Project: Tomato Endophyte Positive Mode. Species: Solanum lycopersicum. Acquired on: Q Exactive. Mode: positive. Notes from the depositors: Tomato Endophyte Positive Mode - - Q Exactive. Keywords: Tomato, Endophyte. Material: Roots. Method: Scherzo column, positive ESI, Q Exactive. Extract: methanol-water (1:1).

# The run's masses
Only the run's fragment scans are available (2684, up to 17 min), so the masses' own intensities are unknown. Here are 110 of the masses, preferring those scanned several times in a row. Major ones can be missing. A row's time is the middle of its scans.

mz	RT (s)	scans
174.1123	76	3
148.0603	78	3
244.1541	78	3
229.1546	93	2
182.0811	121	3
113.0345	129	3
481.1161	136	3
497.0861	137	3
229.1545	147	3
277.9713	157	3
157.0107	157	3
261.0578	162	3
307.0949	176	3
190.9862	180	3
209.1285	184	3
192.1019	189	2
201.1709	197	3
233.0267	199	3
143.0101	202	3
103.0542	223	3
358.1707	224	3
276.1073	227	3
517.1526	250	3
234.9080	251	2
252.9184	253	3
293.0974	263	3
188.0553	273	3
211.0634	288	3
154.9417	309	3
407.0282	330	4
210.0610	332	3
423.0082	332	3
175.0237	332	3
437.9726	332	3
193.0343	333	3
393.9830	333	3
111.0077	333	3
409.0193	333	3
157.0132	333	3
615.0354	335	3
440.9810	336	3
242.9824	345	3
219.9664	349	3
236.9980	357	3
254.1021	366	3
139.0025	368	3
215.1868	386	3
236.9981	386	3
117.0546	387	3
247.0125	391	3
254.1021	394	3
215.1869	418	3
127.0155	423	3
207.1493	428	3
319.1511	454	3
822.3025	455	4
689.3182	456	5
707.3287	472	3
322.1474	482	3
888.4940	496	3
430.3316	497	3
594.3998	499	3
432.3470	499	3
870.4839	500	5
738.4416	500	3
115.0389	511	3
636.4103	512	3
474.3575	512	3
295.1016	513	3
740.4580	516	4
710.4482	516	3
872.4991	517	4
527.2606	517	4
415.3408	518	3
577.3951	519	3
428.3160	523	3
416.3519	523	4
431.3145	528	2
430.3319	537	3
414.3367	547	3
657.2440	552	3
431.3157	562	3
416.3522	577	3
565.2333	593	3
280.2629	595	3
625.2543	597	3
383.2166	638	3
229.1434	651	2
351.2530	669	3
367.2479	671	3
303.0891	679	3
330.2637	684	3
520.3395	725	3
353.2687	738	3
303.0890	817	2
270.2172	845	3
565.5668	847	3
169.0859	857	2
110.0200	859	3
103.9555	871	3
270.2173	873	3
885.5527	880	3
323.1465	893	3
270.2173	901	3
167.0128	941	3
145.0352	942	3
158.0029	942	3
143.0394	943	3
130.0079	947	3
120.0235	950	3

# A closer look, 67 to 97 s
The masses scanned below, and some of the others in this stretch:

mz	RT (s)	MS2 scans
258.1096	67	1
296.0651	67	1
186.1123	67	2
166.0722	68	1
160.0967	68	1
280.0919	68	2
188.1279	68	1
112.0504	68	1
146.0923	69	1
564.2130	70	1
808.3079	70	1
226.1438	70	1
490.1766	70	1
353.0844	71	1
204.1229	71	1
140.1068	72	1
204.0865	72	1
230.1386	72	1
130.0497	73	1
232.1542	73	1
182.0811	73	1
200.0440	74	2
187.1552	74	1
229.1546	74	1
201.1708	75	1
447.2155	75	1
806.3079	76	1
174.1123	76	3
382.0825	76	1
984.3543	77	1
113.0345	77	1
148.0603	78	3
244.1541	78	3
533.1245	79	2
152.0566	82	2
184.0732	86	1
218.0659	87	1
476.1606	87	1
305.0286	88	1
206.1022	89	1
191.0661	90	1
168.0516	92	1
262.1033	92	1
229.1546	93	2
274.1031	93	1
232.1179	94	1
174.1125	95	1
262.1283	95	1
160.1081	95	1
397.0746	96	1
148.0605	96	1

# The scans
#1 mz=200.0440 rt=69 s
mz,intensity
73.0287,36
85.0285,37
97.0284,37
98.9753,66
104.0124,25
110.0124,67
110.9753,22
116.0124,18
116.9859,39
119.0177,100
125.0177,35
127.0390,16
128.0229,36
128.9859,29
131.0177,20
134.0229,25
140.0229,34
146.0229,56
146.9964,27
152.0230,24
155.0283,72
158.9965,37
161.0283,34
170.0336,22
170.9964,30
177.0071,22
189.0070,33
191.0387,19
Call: Mass differences fit CH2O to 170.0336, C2H4O2 to 140.0229. Low-mass fragments fit 127.0390 C6H7O3+, 97.0284 C5H5O2+. Formula: undetermined. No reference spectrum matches.

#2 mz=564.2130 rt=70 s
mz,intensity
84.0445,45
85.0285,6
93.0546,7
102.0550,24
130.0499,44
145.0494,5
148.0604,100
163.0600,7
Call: Low-mass fragments fit 130.0499 C5H8NO3+, 102.0550 C4H8NO2+, 93.0546 C3H9O3+, 85.0285 C4H5O2+, 84.0445 C4H6NO+. Formula: undetermined. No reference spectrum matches.

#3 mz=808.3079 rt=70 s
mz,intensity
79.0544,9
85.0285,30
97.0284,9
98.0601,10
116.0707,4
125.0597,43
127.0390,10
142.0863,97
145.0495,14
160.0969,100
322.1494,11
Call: Tentative composition C31H54NO23+. Confidence 0.59.
Assigned peaks: 79.0544: C6H7+; 85.0285: C4H5O2+; 97.0284: C5H5O2+; 125.0597: C7H9O2+; 127.0390: C6H7O3+; 145.0495: C6H9O4+; 160.0969: C7H14NO3+; 322.1494: C13H24NO8+

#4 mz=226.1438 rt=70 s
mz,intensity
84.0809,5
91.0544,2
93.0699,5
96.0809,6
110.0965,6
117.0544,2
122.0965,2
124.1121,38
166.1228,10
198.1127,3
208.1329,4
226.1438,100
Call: Ion formula C12H20NO3+; adduct and structure open. Confidence 0.99.
Assigned peaks: 84.0809: C5H10N+ loss of C7H10O3; 91.0544: C7H7+ loss of C5H13NO3; 93.0699: C7H9+ loss of C5H11NO3; 96.0809: C6H10N+ loss of C6H10O3; 110.0965: C7H12N+ loss of C5H8O3; 117.0544: C5H9O3+ loss of C7H11N; 122.0965: C8H12N+ loss of C4H8O3; 124.1121: C8H14N+ loss of C4H6O3; 166.1228: C10H16NO+ loss of C2H4O2; 198.1127: C10H16NO3+ loss of C2H4; 208.1329: C12H18NO2+ loss of H2O; 226.1438: C12H20NO3+ precursor

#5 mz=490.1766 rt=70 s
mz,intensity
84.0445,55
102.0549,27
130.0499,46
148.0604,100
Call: Reads as magnesium adduct ion (MgC17H30N4O11+). Confidence 0.56.

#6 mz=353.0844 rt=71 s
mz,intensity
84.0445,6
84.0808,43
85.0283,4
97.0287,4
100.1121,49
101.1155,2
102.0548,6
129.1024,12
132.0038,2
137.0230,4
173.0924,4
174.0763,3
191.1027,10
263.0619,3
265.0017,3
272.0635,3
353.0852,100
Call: Low-mass fragments fit 173.0924 C7H13N2O3+, 129.1024 C6H13N2O+, 102.0548 C4H8NO2+, 100.1121 C6H14N+, 97.0287 C5H5O2+, 85.0283 C4H5O2+, 84.0808 C5H10N+, 84.0445 C4H6NO+. Formula: undetermined. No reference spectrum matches.

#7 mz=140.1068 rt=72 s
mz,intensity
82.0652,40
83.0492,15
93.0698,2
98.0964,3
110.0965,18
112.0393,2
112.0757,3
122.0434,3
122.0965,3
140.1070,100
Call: Ion formula C8H14NO+; adduct and structure open. Confidence 1.00.
Assigned peaks: 82.0652: C5H8N+ loss of C3H6O; 83.0492: C5H7O+ loss of C3H7N; 93.0698: C7H9+ loss of CH5NO; 98.0964: C6H12N+ loss of C2H2O; 110.0965: C7H12N+ loss of CH2O; 112.0757: C6H10NO+ loss of C2H4; 122.0965: C8H12N+ loss of H2O; 140.1070: C8H14NO+ precursor

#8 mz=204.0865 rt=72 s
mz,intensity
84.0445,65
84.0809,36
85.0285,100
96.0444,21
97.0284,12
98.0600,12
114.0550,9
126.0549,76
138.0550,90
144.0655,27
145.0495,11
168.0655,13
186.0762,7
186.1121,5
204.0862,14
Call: [M+H-H2O]+ of C8H15NO6; best candidate, uncertain: N-acetylglucosamine, CC(=O)NC1C(O)OC(CO)C(O)C1O. Confidence 0.56. Class: Organooxygen compounds.
Assigned peaks: 84.0445: C4H6NO+ loss of C4H8O4; 84.0809: C5H10N+ loss of C3H4O5; 85.0285: C4H5O2+ loss of C4H9NO3; 96.0444: C5H6NO+ loss of C3H8O4; 97.0284: C5H5O2+ loss of C3H9NO3; 98.0600: C5H8NO+ loss of C3H6O4; 114.0550: C5H8NO2+ loss of C3H6O3; 126.0549: C6H8NO2+ loss of C2H6O3; 138.0550: C7H8NO2+; 144.0655: C6H10NO3+ loss of C2H4O2; 145.0495: C6H9O4+ loss of C2H5NO; 168.0655: C8H10NO3+ loss of 2 H2O; 186.0762: C8H12NO4+ loss of H2O; 204.0862: C8H14NO5+ precursor
Ranked candidates: N-acetylglucosamine, CC(=O)NC1C(O)OC(CO)C(O)C1O as [M+H-H2O]+ 56%; N-Acetyl-glucopyranosylamine, CC(=O)NC1OC(CO)C(O)C(O)C1O as [M+H-H2O]+ 9%; CC1=NC2C(O1)OC(CO)C(O)C2O as [M+H]+ 3%; other 32%

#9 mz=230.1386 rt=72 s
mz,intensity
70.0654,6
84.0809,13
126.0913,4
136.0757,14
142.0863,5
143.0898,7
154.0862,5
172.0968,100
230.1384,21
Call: Likely formula C11H19NO4 ([M+H]+, ion C11H20NO4+). Confidence 0.86.
Assigned peaks: 70.0654: C4H8N+ loss of C7H12O4; 84.0809: C5H10N+ loss of C6H10O4; 126.0913: C7H12NO+ loss of C4H8O3; 136.0757: C8H10NO+; 142.0863: C7H12NO2+ loss of C4H8O2; 154.0862: C8H12NO2+ loss of C3H8O2; 172.0968: C8H14NO3+ loss of C3H6O; 230.1384: C11H20NO4+ precursor

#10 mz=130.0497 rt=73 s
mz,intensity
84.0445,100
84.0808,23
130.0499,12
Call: Likely formula C5H7NO3 ([M+H]+, ion C5H8NO3+). Confidence 0.76.
Assigned peaks: 84.0445: C4H6NO+ loss of CH2O2; 130.0499: C5H8NO3+ precursor
Ranked candidates for C5H7NO3 [M+H]+: 4-Oxoproline, O=C1CNC(C(=O)O)C1 6%; Pyroglutamic acid, O=C1CCC(C(=O)O)N1 4%; other 90%

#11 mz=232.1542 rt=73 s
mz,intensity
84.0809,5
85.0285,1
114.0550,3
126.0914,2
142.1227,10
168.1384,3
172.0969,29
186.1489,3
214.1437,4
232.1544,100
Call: Ion formula C11H22NO4+; adduct and structure open. Confidence 1.00.
Assigned peaks: 84.0809: C5H10N+ loss of C6H12O4; 85.0285: C4H5O2+ loss of C7H17NO2; 114.0550: C5H8NO2+ loss of C6H14O2; 126.0914: C7H12NO+ loss of C4H10O3; 142.1227: C8H16NO+ loss of C3H6O3; 168.1384: C10H18NO+ loss of CH2O2 + H2O; 172.0969: C8H14NO3+ loss of C3H8O; 186.1489: C10H20NO2+ loss of CH2O2; 214.1437: C11H20NO3+ loss of H2O; 232.1544: C11H22NO4+ precursor

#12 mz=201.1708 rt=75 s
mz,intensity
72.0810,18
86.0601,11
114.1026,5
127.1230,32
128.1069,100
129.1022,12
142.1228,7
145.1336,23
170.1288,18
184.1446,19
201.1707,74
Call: Level 3: related to the [M+H]+ ion of C3:0 Agmatine, CCC(=O)NCCCCN=C(N)N, with +CH2 (+14.0157 Da). Formula C9H20N4O, [M+H]+. Suggests one more CH2 (methylated form or homolog). Treat the relationship as a lead only.
Assigned peaks: 72.0810: C4H10N+ loss of C5H11N3O; 86.0601: C4H8NO+ loss of C5H13N3; 114.1026: C5H12N3+ loss of C4H9NO; 127.1230: C7H15N2+ loss of C2H6N2O; 128.1069: C7H14NO+ loss of C2H7N3; 129.1022: C6H13N2O+ loss of C3H8N2; 142.1228: C8H16NO+ loss of CH5N3; 145.1336: C7H17N2O+ loss of C2H4N2; 170.1288: C8H16N3O+ loss of CH5N; 184.1446: C9H18N3O+ loss of NH3; 201.1707: C9H21N4O+ precursor

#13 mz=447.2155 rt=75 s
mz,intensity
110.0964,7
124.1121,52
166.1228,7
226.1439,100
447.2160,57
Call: Formula candidates: C20H35N2O7S+ 0.73. If right, neutral C20H34N2O7S, [M+H]+. If C20H35N2O7S+: fragment formulas: 226.1439 C12H20NO3+, 166.1228 C10H16NO+, 124.1121 C8H14N+, 110.0964 C7H12N+. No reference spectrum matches.

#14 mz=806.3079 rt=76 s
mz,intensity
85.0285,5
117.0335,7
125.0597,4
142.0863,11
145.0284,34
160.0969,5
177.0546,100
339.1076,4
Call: Tentative composition C35H52NO20+. Confidence 0.77.
Assigned peaks: 85.0285: C4H5O2+; 117.0335: C8H5O+; 125.0597: C7H9O2+; 142.0863: C7H12NO2+; 145.0284: C9H5O2+; 160.0969: C7H14NO3+; 177.0546: C10H9O3+; 339.1076: C16H19O8+

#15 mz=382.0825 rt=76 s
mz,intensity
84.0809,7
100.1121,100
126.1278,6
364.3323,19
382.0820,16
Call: Low-mass fragments fit 126.1278 C8H16N+, 100.1121 C6H14N+, 84.0809 C5H10N+. Formula: undetermined. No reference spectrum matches.

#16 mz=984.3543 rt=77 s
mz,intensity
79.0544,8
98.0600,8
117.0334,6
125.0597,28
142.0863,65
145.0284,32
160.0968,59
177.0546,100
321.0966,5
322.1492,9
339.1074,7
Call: Tentative composition C41H62NO26+. Confidence 0.57.
Assigned peaks: 79.0544: C6H7+; 98.0600: C5H8NO+; 117.0334: C8H5O+; 125.0597: C7H9O2+; 142.0863: C7H12NO2+; 145.0284: C9H5O2+; 160.0968: C7H14NO3+; 177.0546: C10H9O3+; 321.0966: C16H17O7+; 322.1492: C13H24NO8+; 339.1074: C16H19O8+

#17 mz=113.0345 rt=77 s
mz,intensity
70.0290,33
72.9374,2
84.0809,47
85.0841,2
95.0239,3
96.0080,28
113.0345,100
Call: Ion formula C4H5N2O2+; adduct and structure open. A better scan would help confirm this. Confidence 0.98.
Assigned peaks: 70.0290: C3H4NO+ loss of HNCO; 95.0239: C4H3N2O+ loss of H2O; 96.0080: C4H2NO2+ loss of NH3; 113.0345: C4H5N2O2+ precursor

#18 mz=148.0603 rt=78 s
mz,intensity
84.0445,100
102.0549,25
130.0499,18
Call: glutamic acid, NC(CCC(=O)O)C(=O)O; C5H9NO4, [M+H]+. No standard was run. Confidence 0.94.
Assigned peaks: 84.0445: C4H6NO+ loss of CH2O2 + H2O; 102.0549: C4H8NO2+ loss of CH2O2; 130.0499: C5H8NO3+ loss of H2O
Ranked candidates for C5H9NO4 [M+H]+: glutamic acid, NC(CCC(=O)O)C(=O)O 94%; other 6%

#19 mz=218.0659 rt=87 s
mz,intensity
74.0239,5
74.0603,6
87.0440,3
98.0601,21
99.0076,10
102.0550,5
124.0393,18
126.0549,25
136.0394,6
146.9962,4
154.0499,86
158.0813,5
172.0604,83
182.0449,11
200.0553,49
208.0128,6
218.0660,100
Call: Ion formula C8H12NO6+; adduct and structure open. Confidence 1.00. Class: Carboxylic acids and derivatives.
Assigned peaks: 74.0239: C2H4NO2+ loss of C6H8O4; 74.0603: C3H8NO+ loss of C5H4O5; 87.0440: C4H7O2+ loss of C4H5NO4; 98.0601: C5H8NO+ loss of C3H4O5; 99.0076: C4H3O3+ loss of C4H9NO3; 102.0550: C4H8NO2+ loss of C4H4O4; 124.0393: C6H6NO2+ loss of C2H6O4; 126.0549: C6H8NO2+ loss of C2H4O4; 136.0394: C7H6NO2+; 154.0499: C7H8NO3+ loss of CH2O2 + H2O; 172.0604: C7H10NO4+ loss of CH2O2; 182.0449: C8H8NO4+ loss of 2 H2O; 200.0553: C8H10NO5+ loss of H2O; 218.0660: C8H12NO6+ precursor

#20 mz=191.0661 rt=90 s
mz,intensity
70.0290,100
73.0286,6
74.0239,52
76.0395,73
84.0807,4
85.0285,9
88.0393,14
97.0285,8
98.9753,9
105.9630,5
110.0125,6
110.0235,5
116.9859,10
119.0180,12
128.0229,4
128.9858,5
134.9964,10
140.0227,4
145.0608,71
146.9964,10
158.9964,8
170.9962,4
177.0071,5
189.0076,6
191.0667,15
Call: Likely formula C6H10N2O5 ([M+H]+, ion C6H11N2O5+). Confidence 0.96.
Assigned peaks: 70.0290: C3H4NO+ loss of C3H7NO4; 73.0286: C3H5O2+ loss of C3H6N2O3; 74.0239: C2H4NO2+ loss of C4H7NO3; 76.0395: C2H6NO2+ loss of C4H5NO3; 84.0807: C5H10N+ loss of CHNO5; 85.0285: C4H5O2+ loss of C2H6N2O3; 88.0393: C3H6NO2+ loss of C3H5NO3; 97.0285: C5H5O2+ loss of CH6N2O3; 110.0235: C5H4NO2+; 145.0608: C5H9N2O3+ loss of CH2O2; 191.0667: C6H11N2O5+ precursor
Ranked candidates for C6H10N2O5 [M+H]+: H-ASP(GLY-OH)-OH, NC(CC(=O)NCC(=O)O)C(=O)O 40%; NC(CC(=O)O)C(=O)NCC(=O)O 11%; other 49%

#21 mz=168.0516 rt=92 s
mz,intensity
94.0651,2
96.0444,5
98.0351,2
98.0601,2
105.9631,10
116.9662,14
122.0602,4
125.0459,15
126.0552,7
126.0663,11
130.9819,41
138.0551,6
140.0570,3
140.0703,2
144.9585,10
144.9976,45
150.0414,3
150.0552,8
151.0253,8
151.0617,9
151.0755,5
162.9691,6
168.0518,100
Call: Likely formula C5H5N5O2 ([M+H]+, ion C5H6N5O2+). Much of the strong signal is not assigned to this ion.

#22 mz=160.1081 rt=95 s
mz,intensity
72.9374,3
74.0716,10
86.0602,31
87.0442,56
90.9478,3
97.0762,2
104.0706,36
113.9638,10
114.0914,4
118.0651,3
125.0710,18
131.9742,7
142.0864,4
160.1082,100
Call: Likely formula C6H13N3O2 ([M+H]+, ion C6H14N3O2+). Confidence 0.99.
Assigned peaks: 86.0602: C4H8NO+ loss of C2H6N2O; 87.0442: C4H7O2+ loss of C2H7N3; 97.0762: C5H9N2+ loss of CH5NO2; 104.0706: C4H10NO2+ loss of C2H4N2; 125.0710: C6H9N2O+ loss of H2O + NH3; 160.1082: C6H14N3O2+ precursor
Ranked candidates for C6H13N3O2 [M+H]+: 4-[(N'-methylcarbamimidoyl)amino]butanoic acid, CN=C(N)NCCCC(=O)O 48%; other 52%

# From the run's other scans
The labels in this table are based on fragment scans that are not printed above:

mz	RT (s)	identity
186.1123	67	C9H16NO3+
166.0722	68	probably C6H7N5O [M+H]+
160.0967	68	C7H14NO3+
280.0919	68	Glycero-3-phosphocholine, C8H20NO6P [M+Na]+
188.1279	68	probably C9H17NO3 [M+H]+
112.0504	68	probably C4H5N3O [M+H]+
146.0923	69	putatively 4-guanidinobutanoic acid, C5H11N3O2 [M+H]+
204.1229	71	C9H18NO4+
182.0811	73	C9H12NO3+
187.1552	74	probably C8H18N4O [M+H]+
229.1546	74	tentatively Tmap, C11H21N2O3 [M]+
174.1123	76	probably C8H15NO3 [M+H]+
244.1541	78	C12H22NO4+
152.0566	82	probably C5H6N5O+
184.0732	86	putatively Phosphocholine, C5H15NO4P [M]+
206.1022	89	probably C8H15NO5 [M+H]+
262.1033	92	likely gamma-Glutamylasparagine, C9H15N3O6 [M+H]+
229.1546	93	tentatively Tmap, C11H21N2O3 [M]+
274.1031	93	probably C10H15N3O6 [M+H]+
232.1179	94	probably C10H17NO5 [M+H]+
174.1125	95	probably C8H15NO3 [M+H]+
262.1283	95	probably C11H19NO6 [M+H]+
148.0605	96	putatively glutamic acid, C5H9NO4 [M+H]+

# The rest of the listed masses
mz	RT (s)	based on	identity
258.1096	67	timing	probably [M+H]+ of the molecule that gives 280.0919 (Glycero-3-phosphocholine)
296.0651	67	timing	probably [M+K]+ of the molecule that gives 280.0919 (Glycero-3-phosphocholine)
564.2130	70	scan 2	unlabelled
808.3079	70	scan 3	tentatively C31H54NO23+
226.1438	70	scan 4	C12H20NO3+
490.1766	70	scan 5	probably a magnesium adduct ion
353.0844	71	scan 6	unlabelled
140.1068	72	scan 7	C8H14NO+
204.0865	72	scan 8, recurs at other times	tentatively N-acetylglucosamine, C8H15NO6 [M+H-H2O]+ (perhaps background, or a peak's tail)
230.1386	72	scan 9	probably C11H19NO4 [M+H]+
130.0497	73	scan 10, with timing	probably [M+H-H2O]+ of the molecule that gives 148.0603 (glutamic acid)
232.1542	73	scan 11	C11H22NO4+
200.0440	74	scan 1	unlabelled
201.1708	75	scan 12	probably C9H20N4O [M+H]+
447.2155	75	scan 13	unlabelled
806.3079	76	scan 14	tentatively C35H52NO20+
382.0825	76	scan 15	unlabelled
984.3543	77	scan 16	tentatively C41H62NO26+
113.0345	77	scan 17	probably C4H5N2O2+
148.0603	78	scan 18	glutamic acid, C5H9NO4 [M+H]+
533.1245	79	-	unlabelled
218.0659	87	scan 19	C8H12NO6+
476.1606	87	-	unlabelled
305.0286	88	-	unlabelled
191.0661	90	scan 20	probably C6H10N2O5 [M+H]+
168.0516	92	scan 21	probably C5H5N5O2 [M+H]+ (the spectrum may be mixed)
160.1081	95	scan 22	probably C6H13N3O2 [M+H]+
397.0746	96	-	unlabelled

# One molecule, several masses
- At 68 s, 3 masses probably come from one molecule, Glycero-3-phosphocholine (C8H20NO6P): 280.0919 [M+Na]+, 258.1096 [M+H]+ and 296.0651 [M+K]+.
- At 78 s, 2 masses probably come from one molecule, glutamic acid (C5H9NO4): 148.0603 [M+H]+ and 130.0497 [M+H-H2O]+.